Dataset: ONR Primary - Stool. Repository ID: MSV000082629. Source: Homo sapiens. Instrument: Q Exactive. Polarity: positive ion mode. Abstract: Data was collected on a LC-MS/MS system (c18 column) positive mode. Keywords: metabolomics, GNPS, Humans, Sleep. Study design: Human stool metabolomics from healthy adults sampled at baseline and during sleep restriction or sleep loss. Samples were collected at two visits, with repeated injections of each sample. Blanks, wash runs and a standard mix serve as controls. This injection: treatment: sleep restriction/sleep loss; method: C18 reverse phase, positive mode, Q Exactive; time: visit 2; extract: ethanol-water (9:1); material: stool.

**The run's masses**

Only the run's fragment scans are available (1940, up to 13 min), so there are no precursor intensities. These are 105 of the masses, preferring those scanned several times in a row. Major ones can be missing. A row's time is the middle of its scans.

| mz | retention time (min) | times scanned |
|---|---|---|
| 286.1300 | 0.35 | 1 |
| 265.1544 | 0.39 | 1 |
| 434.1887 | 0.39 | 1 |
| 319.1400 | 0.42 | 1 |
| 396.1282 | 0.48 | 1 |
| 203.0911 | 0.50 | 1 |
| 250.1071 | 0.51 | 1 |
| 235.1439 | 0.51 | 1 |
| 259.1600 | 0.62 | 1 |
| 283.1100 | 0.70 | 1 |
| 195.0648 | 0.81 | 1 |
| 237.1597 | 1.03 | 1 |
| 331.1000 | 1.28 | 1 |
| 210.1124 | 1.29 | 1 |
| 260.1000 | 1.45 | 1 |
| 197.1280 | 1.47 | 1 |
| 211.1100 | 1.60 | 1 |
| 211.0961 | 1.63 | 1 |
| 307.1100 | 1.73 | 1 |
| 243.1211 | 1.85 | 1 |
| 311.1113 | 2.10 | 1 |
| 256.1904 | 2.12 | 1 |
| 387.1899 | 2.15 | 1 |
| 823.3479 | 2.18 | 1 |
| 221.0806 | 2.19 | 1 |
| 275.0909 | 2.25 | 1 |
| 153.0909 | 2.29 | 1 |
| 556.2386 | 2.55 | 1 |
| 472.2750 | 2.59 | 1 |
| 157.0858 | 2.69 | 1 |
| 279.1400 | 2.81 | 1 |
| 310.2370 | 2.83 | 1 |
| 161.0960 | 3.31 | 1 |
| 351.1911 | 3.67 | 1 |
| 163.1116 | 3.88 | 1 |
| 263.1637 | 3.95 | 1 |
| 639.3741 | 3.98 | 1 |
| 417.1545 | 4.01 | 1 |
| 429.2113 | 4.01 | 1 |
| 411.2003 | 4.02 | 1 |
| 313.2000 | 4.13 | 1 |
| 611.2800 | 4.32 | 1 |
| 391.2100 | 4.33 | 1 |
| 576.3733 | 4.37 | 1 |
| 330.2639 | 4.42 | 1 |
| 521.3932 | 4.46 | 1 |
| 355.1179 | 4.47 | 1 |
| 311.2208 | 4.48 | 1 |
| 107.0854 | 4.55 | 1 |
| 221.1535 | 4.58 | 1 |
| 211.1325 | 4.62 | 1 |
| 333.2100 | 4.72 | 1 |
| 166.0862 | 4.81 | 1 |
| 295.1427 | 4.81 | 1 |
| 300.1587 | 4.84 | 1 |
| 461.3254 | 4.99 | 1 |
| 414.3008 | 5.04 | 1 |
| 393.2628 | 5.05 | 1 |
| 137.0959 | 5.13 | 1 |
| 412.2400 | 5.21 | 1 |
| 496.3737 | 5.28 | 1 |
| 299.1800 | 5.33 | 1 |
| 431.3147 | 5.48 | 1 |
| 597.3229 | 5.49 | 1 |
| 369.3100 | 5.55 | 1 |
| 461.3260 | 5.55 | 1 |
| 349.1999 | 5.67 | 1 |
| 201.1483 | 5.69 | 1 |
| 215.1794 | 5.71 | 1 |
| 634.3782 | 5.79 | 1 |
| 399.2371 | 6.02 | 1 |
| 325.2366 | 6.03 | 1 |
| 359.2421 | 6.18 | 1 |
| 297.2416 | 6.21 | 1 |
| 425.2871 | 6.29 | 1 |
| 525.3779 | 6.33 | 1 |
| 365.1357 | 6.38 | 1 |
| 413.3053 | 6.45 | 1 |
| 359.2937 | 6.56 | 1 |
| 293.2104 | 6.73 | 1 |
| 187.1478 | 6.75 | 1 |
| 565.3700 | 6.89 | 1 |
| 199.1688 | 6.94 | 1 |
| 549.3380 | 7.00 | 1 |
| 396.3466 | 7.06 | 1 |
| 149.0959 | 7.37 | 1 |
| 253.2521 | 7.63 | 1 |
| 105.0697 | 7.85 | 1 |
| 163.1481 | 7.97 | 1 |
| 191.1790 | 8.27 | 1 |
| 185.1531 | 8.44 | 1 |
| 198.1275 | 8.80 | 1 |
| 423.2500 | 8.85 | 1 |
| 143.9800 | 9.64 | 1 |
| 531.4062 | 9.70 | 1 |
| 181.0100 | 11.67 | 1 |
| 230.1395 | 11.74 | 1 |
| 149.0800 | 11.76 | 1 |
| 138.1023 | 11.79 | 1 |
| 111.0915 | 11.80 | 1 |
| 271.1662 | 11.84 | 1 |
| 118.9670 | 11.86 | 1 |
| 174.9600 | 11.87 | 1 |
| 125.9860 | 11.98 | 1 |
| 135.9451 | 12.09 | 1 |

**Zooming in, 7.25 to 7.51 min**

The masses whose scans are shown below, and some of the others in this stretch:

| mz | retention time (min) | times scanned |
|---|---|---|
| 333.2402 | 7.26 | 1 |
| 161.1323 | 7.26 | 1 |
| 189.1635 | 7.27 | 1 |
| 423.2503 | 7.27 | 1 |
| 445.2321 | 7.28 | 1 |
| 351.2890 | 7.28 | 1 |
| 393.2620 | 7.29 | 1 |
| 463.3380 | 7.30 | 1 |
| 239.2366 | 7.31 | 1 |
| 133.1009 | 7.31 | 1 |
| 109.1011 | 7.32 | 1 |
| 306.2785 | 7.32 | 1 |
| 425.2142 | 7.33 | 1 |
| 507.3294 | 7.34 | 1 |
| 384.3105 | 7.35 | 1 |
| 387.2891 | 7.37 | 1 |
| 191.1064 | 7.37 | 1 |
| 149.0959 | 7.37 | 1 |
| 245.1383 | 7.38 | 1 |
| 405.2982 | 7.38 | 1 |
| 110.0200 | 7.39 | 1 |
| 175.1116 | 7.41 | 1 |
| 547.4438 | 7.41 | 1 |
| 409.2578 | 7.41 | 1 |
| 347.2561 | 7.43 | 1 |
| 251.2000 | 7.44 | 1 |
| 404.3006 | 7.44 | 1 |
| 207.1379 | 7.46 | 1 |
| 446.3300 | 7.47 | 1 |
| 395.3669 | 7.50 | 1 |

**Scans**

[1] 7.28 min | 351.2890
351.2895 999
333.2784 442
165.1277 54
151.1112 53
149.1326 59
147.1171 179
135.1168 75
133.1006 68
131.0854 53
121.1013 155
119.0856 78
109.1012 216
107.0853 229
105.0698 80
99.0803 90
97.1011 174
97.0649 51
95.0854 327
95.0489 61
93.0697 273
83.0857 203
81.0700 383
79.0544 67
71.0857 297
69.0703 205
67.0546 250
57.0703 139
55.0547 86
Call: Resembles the [M+H]+ spectrum of FA 18:3;O (m/z 295.2268); the precursor differs by +C4H8. That gives C22H38O3 ([M+H]+). Reads as C4H8 more (longer chain). The link is tentative.
Peak formulas, by exact mass: 55.0547: C4H7+ | 57.0703: C4H9+ | 67.0546: C5H7+ | 69.0703: C5H9+ | 71.0857: C5H11+ | 79.0544: C6H7+ | 81.0700: C6H9+ | 83.0857: C6H11+ | 93.0697: C7H9+ | 95.0489: C6H7O+ | 95.0854: C7H11+ | 97.0649: C6H9O+ | 97.1011: C7H13+ | 99.0803: C6H11O+ | 105.0698: C8H9+ | 107.0853: C8H11+ | 109.1012: C8H13+ | 119.0856: C9H11+ | 131.0854: C10H11+ | 133.1006: C10H13+ | 135.1168: C10H15+ | 147.1171: C11H15+ | 149.1326: C11H17+ | 151.1112: C10H15O+ | 165.1277: C11H17O+ | 333.2784: C22H37O2+ loss of H2O | 351.2895: C22H39O3+ (precursor)

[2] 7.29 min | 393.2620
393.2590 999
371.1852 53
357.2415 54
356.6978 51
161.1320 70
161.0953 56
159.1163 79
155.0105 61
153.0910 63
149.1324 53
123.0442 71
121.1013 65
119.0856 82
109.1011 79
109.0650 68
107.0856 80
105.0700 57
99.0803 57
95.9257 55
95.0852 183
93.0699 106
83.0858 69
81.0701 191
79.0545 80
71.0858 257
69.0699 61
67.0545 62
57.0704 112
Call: Precursor loses 2 H2O to 357.2415. Tentative formulas, best first: C23H37O5+ 0.66. Under C23H37O5+: peaks explained: 357.2415 C23H33O3+, 161.1320 C12H17+, 161.0953 C11H13O+, 159.1163 C12H15+, 153.0910 C9H13O2+, 149.1324 C11H17+, 123.0442 C7H7O2+, 119.0856 C9H11+, 109.1011 C8H13+, 109.0650 C7H9O+, 107.0856 C8H11+, 105.0700 C8H9+, 99.0803 C6H11O+, 95.0852 C7H11+, 93.0699 C7H9+, 83.0858 C6H11+, 81.0701 C6H9+, 79.0545 C6H7+, 71.0858 C5H11+, 69.0699 C5H9+, 67.0545 C5H7+, 57.0704 C4H9+. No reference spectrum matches.

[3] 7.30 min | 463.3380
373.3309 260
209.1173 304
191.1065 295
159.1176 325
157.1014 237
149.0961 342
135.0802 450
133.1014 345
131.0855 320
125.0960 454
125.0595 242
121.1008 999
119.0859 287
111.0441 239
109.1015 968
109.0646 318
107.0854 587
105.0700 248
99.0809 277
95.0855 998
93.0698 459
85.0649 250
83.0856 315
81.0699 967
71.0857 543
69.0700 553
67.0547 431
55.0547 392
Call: Low-mass fragments fit 157.1014 C12H13+, 149.0961 C10H13O+, 135.0802 C9H11O+, 133.1014 C10H13+, 131.0855 C10H11+, 125.0960 C8H13O+, 125.0595 C7H9O2+, 119.0859 C9H11+, 111.0441 C6H7O2+, 109.1015 C8H13+, 109.0646 C7H9O+, 107.0854 C8H11+, 105.0700 C8H9+, 99.0809 C6H11O+, 95.0855 C7H11+, 93.0698 C7H9+, 85.0649 C5H9O+, 83.0856 C6H11+, 81.0699 C6H9+, 71.0857 C5H11+, 69.0700 C5H9+, 67.0547 C5H7+, 55.0547 C4H7+. Tentative formulas, best first: C23H47N2O7+ 0.23. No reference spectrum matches.

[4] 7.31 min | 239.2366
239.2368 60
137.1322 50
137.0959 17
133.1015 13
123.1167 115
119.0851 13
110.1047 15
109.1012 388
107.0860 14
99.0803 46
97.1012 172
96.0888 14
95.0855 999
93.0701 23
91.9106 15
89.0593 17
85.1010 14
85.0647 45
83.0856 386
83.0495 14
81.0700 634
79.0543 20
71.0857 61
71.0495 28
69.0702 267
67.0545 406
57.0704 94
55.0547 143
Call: The ion is C16H31O+. Confidence 1.00.
Peak formulas, by exact mass: 55.0547: C4H7+ | 57.0704: C4H9+ | 67.0545: C5H7+ | 69.0702: C5H9+ | 71.0857: C5H11+ | 81.0700: C6H9+ | 83.0856: C6H11+ | 85.0647: C5H9O+ | 95.0855: C7H11+ | 97.1012: C7H13+ | 99.0803: C6H11O+ | 109.1012: C8H13+ | 123.1167: C9H15+ | 137.1322: C10H17+ | 239.2368: C16H31O+ (precursor)

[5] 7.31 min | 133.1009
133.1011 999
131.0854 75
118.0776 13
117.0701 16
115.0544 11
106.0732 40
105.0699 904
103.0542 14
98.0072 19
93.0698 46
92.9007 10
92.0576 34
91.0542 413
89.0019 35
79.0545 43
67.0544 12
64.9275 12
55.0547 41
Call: The ion is C10H13+. Confidence 1.00.
Peak formulas, by exact mass: 55.0547: C4H7+ loss of C6H6 | 79.0545: C6H7+ loss of C4H6 | 91.0542: C7H7+ loss of C3H6 | 93.0698: C7H9+ loss of C3H4 | 105.0699: C8H9+ loss of C2H4 | 133.1011: C10H13+ (precursor)

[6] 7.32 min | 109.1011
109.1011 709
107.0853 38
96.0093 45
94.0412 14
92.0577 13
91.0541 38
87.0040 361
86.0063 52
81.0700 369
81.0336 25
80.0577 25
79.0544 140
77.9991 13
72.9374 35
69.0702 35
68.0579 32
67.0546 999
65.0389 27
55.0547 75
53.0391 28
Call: The ion is C8H13+. Confidence 1.00.
Peak formulas, by exact mass: 55.0547: C4H7+ loss of C4H6 | 67.0546: C5H7+ loss of C3H6 | 79.0544: C6H7+ loss of C2H6 | 81.0700: C6H9+ loss of C2H4 | 109.1011: C8H13+ (precursor)

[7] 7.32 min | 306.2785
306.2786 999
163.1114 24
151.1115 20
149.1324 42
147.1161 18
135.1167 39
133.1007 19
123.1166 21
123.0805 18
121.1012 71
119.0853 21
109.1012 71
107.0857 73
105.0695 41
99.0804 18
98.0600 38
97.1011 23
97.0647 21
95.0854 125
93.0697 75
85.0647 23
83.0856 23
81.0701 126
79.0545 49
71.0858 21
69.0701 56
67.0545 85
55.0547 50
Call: The ion is C20H36NO+. Confidence 0.98.
Peak formulas, by exact mass: 55.0547: C4H7+ | 67.0545: C5H7+ | 69.0701: C5H9+ | 71.0858: C5H11+ | 79.0545: C6H7+ | 81.0701: C6H9+ | 83.0856: C6H11+ | 85.0647: C5H9O+ | 93.0697: C7H9+ | 95.0854: C7H11+ | 97.0647: C6H9O+ | 97.1011: C7H13+ | 98.0600: C5H8NO+ | 99.0804: C6H11O+ | 105.0695: C8H9+ | 107.0857: C8H11+ | 109.1012: C8H13+ | 119.0853: C9H11+ | 123.0805: C8H11O+ | 123.1166: C9H15+ | 133.1007: C10H13+ | 135.1167: C10H15+ | 147.1161: C11H15+ | 149.1324: C11H17+ | 151.1115: C10H15O+ | 163.1114: C11H15O+ | 306.2786: C20H36NO+ (precursor)

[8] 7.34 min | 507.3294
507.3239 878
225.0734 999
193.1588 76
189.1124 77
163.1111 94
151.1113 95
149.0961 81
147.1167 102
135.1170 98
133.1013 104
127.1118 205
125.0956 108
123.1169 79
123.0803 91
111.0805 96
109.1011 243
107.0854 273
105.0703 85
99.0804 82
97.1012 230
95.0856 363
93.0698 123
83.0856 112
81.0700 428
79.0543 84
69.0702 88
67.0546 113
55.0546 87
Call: Low-mass fragments fit 151.1113 C10H15O+, 149.0961 C10H13O+, 147.1167 C11H15+, 135.1170 C10H15+, 133.1013 C10H13+, 127.1118 C8H15O+, 123.1169 C9H15+, 123.0803 C8H11O+, 111.0805 C7H11O+, 109.1011 C8H13+, 107.0854 C8H11+, 105.0703 C8H9+, 99.0804 C6H11O+, 97.1012 C7H13+, 95.0856 C7H11+, 93.0698 C7H9+, 83.0856 C6H11+, 81.0700 C6H9+, 79.0543 C6H7+, 69.0702 C5H9+, 67.0546 C5H7+, 55.0546 C4H7+. Tentative formulas, best first: C27H48NaO7+ 0.12. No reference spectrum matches.

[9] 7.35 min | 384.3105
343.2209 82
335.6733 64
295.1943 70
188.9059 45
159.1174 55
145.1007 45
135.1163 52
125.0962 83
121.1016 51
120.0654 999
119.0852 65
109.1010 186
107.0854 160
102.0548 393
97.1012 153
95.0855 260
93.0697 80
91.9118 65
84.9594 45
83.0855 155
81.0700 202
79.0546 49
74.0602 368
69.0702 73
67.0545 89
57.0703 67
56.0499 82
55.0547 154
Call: The ion is C22H42NO4+. Confidence 1.00.
Peak formulas, by exact mass: 55.0547: C4H7+ | 56.0499: C3H6N+ | 57.0703: C4H9+ | 67.0545: C5H7+ | 69.0702: C5H9+ | 74.0602: C3H8NO+ | 79.0546: C6H7+ | 81.0700: C6H9+ | 83.0855: C6H11+ | 93.0697: C7H9+ | 95.0855: C7H11+ | 97.1012: C7H13+ | 102.0548: C4H8NO2+ | 107.0854: C8H11+ | 109.1010: C8H13+ | 119.0852: C9H11+ | 120.0654: C4H10NO3+ | 125.0962: C8H13O+ | 135.1163: C10H15+ | 145.1007: C11H13+ | 159.1174: C12H15+

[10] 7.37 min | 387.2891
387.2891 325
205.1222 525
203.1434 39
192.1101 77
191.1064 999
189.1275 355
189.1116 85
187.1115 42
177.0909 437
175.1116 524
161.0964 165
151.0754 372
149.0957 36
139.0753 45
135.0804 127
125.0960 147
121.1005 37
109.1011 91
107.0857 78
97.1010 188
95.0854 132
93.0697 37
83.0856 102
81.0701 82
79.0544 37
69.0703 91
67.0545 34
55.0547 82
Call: Ion formula probably C25H39O3+. Confidence 0.89.
Peak formulas, by exact mass: 55.0547: C4H7+ | 69.0703: C5H9+ | 81.0701: C6H9+ | 83.0856: C6H11+ | 95.0854: C7H11+ | 97.1010: C7H13+ | 107.0857: C8H11+ | 109.1011: C8H13+ | 125.0960: C8H13O+ | 135.0804: C9H11O+ | 139.0753: C8H11O2+ | 151.0754: C9H11O2+ | 161.0964: C11H13O+ | 175.1116: C12H15O+ | 177.0909: C11H13O2+ | 187.1115: C13H15O+ | 189.1275: C13H17O+ | 191.1064: C12H15O2+ | 205.1222: C13H17O2+ | 387.2891: C25H39O3+ (precursor)

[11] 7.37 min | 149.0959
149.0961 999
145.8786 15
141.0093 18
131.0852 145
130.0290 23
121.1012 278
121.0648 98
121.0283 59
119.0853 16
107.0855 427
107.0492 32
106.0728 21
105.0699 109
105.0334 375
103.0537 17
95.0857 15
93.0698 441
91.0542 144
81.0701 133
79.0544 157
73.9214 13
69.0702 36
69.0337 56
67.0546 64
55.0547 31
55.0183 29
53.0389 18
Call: The ion is C10H13O+. Confidence 1.00.
Peak formulas, by exact mass: 53.0389: C4H5+ loss of C6H8O | 55.0183: C3H3O+ loss of C7H10 | 55.0547: C4H7+ loss of C6H6O | 67.0546: C5H7+ loss of C5H6O | 69.0337: C4H5O+ loss of C6H8 | 69.0702: C5H9+ loss of C5H4O | 79.0544: C6H7+ loss of C4H6O | 81.0701: C6H9+ loss of C4H4O | 91.0542: C7H7+ loss of C3H6O | 93.0698: C7H9+ loss of C3H4O | 105.0334: C7H5O+ loss of C3H8 | 105.0699: C8H9+ loss of C2H4O | 107.0492: C7H7O+ loss of C3H6 | 107.0855: C8H11+ loss of C2H2O | 121.0648: C8H9O+ loss of C2H4 | 131.0852: C10H11+ loss of H2O | 149.0961: C10H13O+ (precursor)

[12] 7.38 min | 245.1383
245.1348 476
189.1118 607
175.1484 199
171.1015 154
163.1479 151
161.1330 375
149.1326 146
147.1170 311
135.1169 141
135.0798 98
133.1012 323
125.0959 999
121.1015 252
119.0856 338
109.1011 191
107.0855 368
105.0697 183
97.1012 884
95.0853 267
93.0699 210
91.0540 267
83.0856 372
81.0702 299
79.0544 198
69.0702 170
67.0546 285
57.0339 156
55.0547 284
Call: The ion is C12H21O5+. A better scan would help confirm this. Confidence 0.91.
Peak formulas, by exact mass: 55.0547: C4H7+ | 57.0339: C3H5O+ | 67.0546: C5H7+ | 69.0702: C5H9+ | 79.0544: C6H7+ | 81.0702: C6H9+ | 83.0856: C6H11+ | 91.0540: C7H7+ | 93.0699: C7H9+ | 95.0853: C7H11+ | 97.1012: C7H13+ | 105.0697: C8H9+ | 107.0855: C8H11+ | 109.1011: C8H13+ | 119.0856: C9H11+ | 125.0959: C8H13O+ | 133.1012: C10H13+ | 135.0798: C9H11O+ | 135.1169: C10H15+ | 147.1170: C11H15+ | 149.1326: C11H17+ loss of CH4O5 | 171.1015: C9H15O3+ loss of C3H6O2 | 189.1118: C9H17O4+ loss of C3H4O

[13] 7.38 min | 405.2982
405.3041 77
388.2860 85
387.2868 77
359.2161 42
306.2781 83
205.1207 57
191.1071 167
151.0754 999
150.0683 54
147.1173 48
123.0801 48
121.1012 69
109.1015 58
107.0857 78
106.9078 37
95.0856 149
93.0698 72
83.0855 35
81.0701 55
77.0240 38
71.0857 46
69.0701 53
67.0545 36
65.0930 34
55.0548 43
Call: [M+H]+ of C25H40O4; a weak lead is 11'-Carboxy-gamma-chromanol, Cc1c(O)cc2c(c1C)OC(C)(CCCC(C)CCCC(C)CCC(=O)O)CC2 or something close to it. Confidence 0.64.
Peak formulas, by exact mass: 55.0548: C4H7+ | 69.0701: C5H9+ | 71.0857: C5H11+ | 81.0701: C6H9+ | 93.0698: C7H9+ | 95.0856: C7H11+ | 107.0857: C8H11+ | 109.1015: C8H13+ | 123.0801: C8H11O+ | 147.1173: C11H15+ | 151.0754: C9H11O2+ | 191.1071: C12H15O2+ | 405.3041: C25H41O4+ (precursor)

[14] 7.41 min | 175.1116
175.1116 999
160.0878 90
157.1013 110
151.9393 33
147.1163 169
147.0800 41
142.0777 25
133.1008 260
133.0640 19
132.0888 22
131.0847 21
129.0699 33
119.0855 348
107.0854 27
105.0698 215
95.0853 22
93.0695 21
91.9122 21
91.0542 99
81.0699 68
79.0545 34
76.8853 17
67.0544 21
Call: The ion is C12H15O+. Confidence 1.00.
Peak formulas, by exact mass: 67.0544: C5H7+ | 79.0545: C6H7+ loss of C6H8O | 81.0699: C6H9+ loss of C6H6O | 91.0542: C7H7+ loss of C5H8O | 93.0695: C7H9+ loss of C5H6O | 95.0853: C7H11+ loss of C5H4O | 105.0698: C8H9+ loss of C4H6O | 107.0854: C8H11+ loss of C4H4O | 119.0855: C9H11+ loss of C3H4O | 129.0699: C10H9+ loss of C2H6O | 131.0847: C10H11+ loss of C2H4O | 133.0640: C9H9O+ loss of C3H6 | 133.1008: C10H13+ loss of C2H2O | 147.0800: C10H11O+ loss of C2H4 | 147.1163: C11H15+ loss of CO | 157.1013: C12H13+ loss of H2O | 160.0878: C11H12O+• | 175.1116: C12H15O+ (precursor)

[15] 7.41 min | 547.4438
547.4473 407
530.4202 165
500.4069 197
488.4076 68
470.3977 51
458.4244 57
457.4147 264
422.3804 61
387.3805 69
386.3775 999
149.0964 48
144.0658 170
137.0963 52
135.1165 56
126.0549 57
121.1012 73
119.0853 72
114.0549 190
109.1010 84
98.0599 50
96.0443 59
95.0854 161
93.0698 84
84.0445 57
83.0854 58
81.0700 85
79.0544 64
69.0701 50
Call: Ion formula probably C31H60N2NaO4+. Confidence 0.60.
Peak formulas, by exact mass: 69.0701: C5H9+ | 79.0544: C6H7+ | 81.0700: C6H9+ | 83.0854: C6H11+ | 84.0445: C4H6NO+ | 93.0698: C7H9+ | 95.0854: C7H11+ | 96.0443: C5H6NO+ | 98.0599: C5H8NO+ | 109.1010: C8H13+ | 114.0549: C5H8NO2+ | 119.0853: C9H11+ | 126.0549: C6H8NO2+ | 135.1165: C10H15+ | 137.0963: C9H13O+ | 144.0658: C6H10NO3+ | 149.0964: C10H13O+ | 386.3775: C27H48N+ | 457.4147: C30H53N2O+ | 488.4076: C29H55NNaO3+ loss of C2H5NO | 500.4069: C30H55NNaO3+ loss of CH5NO | 547.4473: C31H60N2NaO4+ (precursor)

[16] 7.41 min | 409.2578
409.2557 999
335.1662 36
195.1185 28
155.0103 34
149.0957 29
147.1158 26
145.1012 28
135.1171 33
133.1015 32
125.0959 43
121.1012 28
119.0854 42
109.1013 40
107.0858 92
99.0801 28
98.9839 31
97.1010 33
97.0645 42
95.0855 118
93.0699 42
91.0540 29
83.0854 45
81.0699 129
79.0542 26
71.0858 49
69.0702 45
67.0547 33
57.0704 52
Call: Tentative formulas, best first: C23H37O6+ 0.72. Under C23H37O6+: assigned ions: 149.0957 C10H13O+, 147.1158 C11H15+, 145.1012 C11H13+, 135.1171 C10H15+, 133.1015 C10H13+, 125.0959 C8H13O+, 119.0854 C9H11+, 109.1013 C8H13+, 107.0858 C8H11+, 99.0801 C6H11O+, 97.1010 C7H13+, 97.0645 C6H9O+, 95.0855 C7H11+, 93.0699 C7H9+, 91.0540 C7H7+, 83.0854 C6H11+, 81.0699 C6H9+, 79.0542 C6H7+, 71.0858 C5H11+, 69.0702 C5H9+, 67.0547 C5H7+, 57.0704 C4H9+. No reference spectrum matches.

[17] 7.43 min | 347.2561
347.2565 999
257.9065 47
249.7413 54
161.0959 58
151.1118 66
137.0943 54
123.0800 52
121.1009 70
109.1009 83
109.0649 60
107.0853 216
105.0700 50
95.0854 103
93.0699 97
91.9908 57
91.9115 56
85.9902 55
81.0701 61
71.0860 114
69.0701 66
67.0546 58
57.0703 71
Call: Ion formula probably C20H36NaO3+. This ion alone may not settle the call. Confidence 0.77.
Peak formulas, by exact mass: 57.0703: C4H9+ | 67.0546: C5H7+ | 69.0701: C5H9+ | 71.0860: C5H11+ | 81.0701: C6H9+ | 93.0699: C7H9+ | 95.0854: C7H11+ | 105.0700: C8H9+ | 107.0853: C8H11+ | 109.0649: C7H9O+ | 109.1009: C8H13+ | 123.0800: C8H11O+ | 137.0943: C7H14NaO+ | 151.1118: C10H15O+ | 161.0959: C11H13O+ | 347.2565: C20H36NaO3+ (precursor)

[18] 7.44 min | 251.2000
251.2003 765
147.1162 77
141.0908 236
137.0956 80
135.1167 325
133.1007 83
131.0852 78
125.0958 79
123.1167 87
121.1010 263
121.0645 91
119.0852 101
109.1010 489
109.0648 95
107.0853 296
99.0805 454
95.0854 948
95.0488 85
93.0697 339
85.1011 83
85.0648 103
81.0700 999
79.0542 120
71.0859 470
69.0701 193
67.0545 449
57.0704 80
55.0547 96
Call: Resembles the [M+H-H2O]+ spectrum of FA 18:2;O (m/z 279.2319); the precursor differs by -C2H4. Ion formula C16H27O2+. The formula is firmer than the structure.
Peak formulas, by exact mass: 55.0547: C4H7+ | 57.0704: C4H9+ | 67.0545: C5H7+ | 69.0701: C5H9+ | 71.0859: C5H11+ | 79.0542: C6H7+ | 81.0700: C6H9+ | 85.0648: C5H9O+ | 85.1011: C6H13+ | 93.0697: C7H9+ | 95.0854: C7H11+ | 99.0805: C6H11O+ | 107.0853: C8H11+ | 109.1010: C8H13+ | 119.0852: C9H11+ | 121.0645: C8H9O+ | 123.1167: C9H15+ | 125.0958: C8H13O+ | 131.0852: C10H11+ | 133.1007: C10H13+ | 135.1167: C10H15+ | 137.0956: C9H13O+ | 147.1162: C11H15+ | 251.2003: C16H27O2+ (precursor)

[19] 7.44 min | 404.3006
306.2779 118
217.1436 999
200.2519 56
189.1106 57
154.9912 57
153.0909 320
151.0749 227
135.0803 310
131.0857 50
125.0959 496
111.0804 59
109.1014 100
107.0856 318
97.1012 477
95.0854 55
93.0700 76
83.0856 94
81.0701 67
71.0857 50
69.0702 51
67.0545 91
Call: C21H42NO6+; most likely C21H38O6 as [M+NH4]+. No structure assigned. Confidence 0.95.
Chance of each structure for C21H38O6 [M+NH4]+: CCOC(=O)CCCCCCCOC(=O)CCCCCCCC(=O)OCC (in silico), p=0.12 | CCOC(=O)CCCCCCCC(=O)OCCCCCCCCCC(=O)O (in silico), p=0.07 | none of these, p=0.81
Peak formulas, by exact mass: 67.0545: C5H7+ | 69.0702: C5H9+ | 71.0857: C5H11+ | 81.0701: C6H9+ | 83.0856: C6H11+ | 93.0700: C7H9+ | 95.0854: C7H11+ | 97.1012: C7H13+ | 107.0856: C8H11+ | 109.1014: C8H13+ | 111.0804: C7H11O+ | 125.0959: C8H13O+ | 131.0857: C10H11+ | 135.0803: C9H11O+ | 151.0749: C9H11O2+ | 153.0909: C9H13O2+ | 217.1436: C11H21O4+ | 306.2779: C20H36NO+

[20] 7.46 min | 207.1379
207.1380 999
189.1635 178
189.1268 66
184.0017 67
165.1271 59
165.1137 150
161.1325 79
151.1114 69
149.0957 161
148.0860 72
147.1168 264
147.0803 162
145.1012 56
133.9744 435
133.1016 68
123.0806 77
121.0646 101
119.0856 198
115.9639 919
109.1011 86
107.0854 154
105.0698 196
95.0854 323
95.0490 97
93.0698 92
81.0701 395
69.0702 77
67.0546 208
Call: The ion is C13H19O2+. Confidence 0.98.
Peak formulas, by exact mass: 67.0546: C5H7+ | 69.0702: C5H9+ | 81.0701: C6H9+ | 93.0698: C7H9+ | 95.0490: C6H7O+ | 95.0854: C7H11+ | 105.0698: C8H9+ | 107.0854: C8H11+ | 109.1011: C8H13+ loss of C5H6O2 | 119.0856: C9H11+ loss of C4H8O2 | 121.0646: C8H9O+ loss of C5H10O | 123.0806: C8H11O+ loss of C5H8O | 133.1016: C10H13+ loss of C3H6O2 | 145.1012: C11H13+ loss of C2H6O2 | 147.0803: C10H11O+ loss of C3H8O | 147.1168: C11H15+ loss of C2H4O2 | 149.0957: C10H13O+ loss of C3H6O | 151.1114: C10H15O+ loss of C3H4O | 161.1325: C12H17+ loss of CH2O2 | 165.1271: C11H17O+ loss of C2H2O | 189.1268: C13H17O+ loss of H2O | 207.1380: C13H19O2+ (precursor)

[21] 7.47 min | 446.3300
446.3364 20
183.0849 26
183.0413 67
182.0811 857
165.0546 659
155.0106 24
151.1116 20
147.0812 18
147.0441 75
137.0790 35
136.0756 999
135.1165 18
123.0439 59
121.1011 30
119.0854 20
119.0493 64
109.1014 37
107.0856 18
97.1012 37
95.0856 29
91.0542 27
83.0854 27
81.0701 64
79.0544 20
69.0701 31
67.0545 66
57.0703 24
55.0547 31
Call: Low-mass fragments fit 136.0756 C8H10NO+, 123.0439 C7H7O2+, 81.0701 C6H9+, 67.0545 C5H7+. Commonly read as 136.0756 (tyrosine immonium), though other structures fit. Tentative formulas, best first: C24H48NO4S+ 0.38. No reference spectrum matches.

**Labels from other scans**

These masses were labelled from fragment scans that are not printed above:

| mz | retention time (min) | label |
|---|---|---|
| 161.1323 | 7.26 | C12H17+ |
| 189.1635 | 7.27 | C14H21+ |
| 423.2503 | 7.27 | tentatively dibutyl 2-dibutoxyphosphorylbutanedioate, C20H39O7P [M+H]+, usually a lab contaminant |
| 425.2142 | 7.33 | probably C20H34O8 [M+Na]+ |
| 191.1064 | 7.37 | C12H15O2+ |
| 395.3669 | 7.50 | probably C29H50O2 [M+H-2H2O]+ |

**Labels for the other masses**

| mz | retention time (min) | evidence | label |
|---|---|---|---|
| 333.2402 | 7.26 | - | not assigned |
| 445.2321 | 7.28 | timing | probably [M+Na]+ of the molecule that gives 423.2503 (tentatively dibutyl 2-dibutoxyphosphorylbutanedioate), usually a lab contaminant |
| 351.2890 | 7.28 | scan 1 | probably C22H38O3 [M+H]+ |
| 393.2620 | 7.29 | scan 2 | not assigned |
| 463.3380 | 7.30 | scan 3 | not assigned |
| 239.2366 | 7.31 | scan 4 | C16H31O+ |
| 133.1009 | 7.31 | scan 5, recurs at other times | C10H13+ (perhaps background, or a peak's tail) |
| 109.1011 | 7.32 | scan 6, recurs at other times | C8H13+ (perhaps background, or a peak's tail) |
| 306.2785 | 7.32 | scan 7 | C20H36NO+ |
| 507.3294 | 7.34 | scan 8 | not assigned |
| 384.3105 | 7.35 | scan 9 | C22H42NO4+ |
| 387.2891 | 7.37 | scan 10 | tentatively C25H39O3+ |
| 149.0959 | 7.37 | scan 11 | C10H13O+ |
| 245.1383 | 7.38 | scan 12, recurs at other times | probably C12H21O5+ (perhaps background, or a peak's tail) |
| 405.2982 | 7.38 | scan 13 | tentatively 11'-Carboxy-gamma-chromanol or an isomer, C25H40O4 [M+H]+ |
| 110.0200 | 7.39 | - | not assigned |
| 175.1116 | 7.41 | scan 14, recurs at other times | C12H15O+ (perhaps background, or a peak's tail) |
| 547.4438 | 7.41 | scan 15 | tentatively C31H60N2NaO4+ |
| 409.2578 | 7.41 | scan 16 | not assigned |
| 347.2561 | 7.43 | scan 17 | tentatively C20H36NaO3+ |
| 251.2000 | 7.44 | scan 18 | C16H27O2+ |
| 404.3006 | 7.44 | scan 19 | probably C21H38O6 [M+NH4]+ |
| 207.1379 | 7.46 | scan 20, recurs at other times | C13H19O2+ (perhaps background, or a peak's tail) |
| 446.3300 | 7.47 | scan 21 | not assigned |

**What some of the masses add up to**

- At 7.27 min, 2 masses probably come from one molecule, tentatively dibutyl 2-dibutoxyphosphorylbutanedioate (C20H39O7P), usually a lab contaminant: 423.2503 [M+H]+ and 445.2321 [M+Na]+.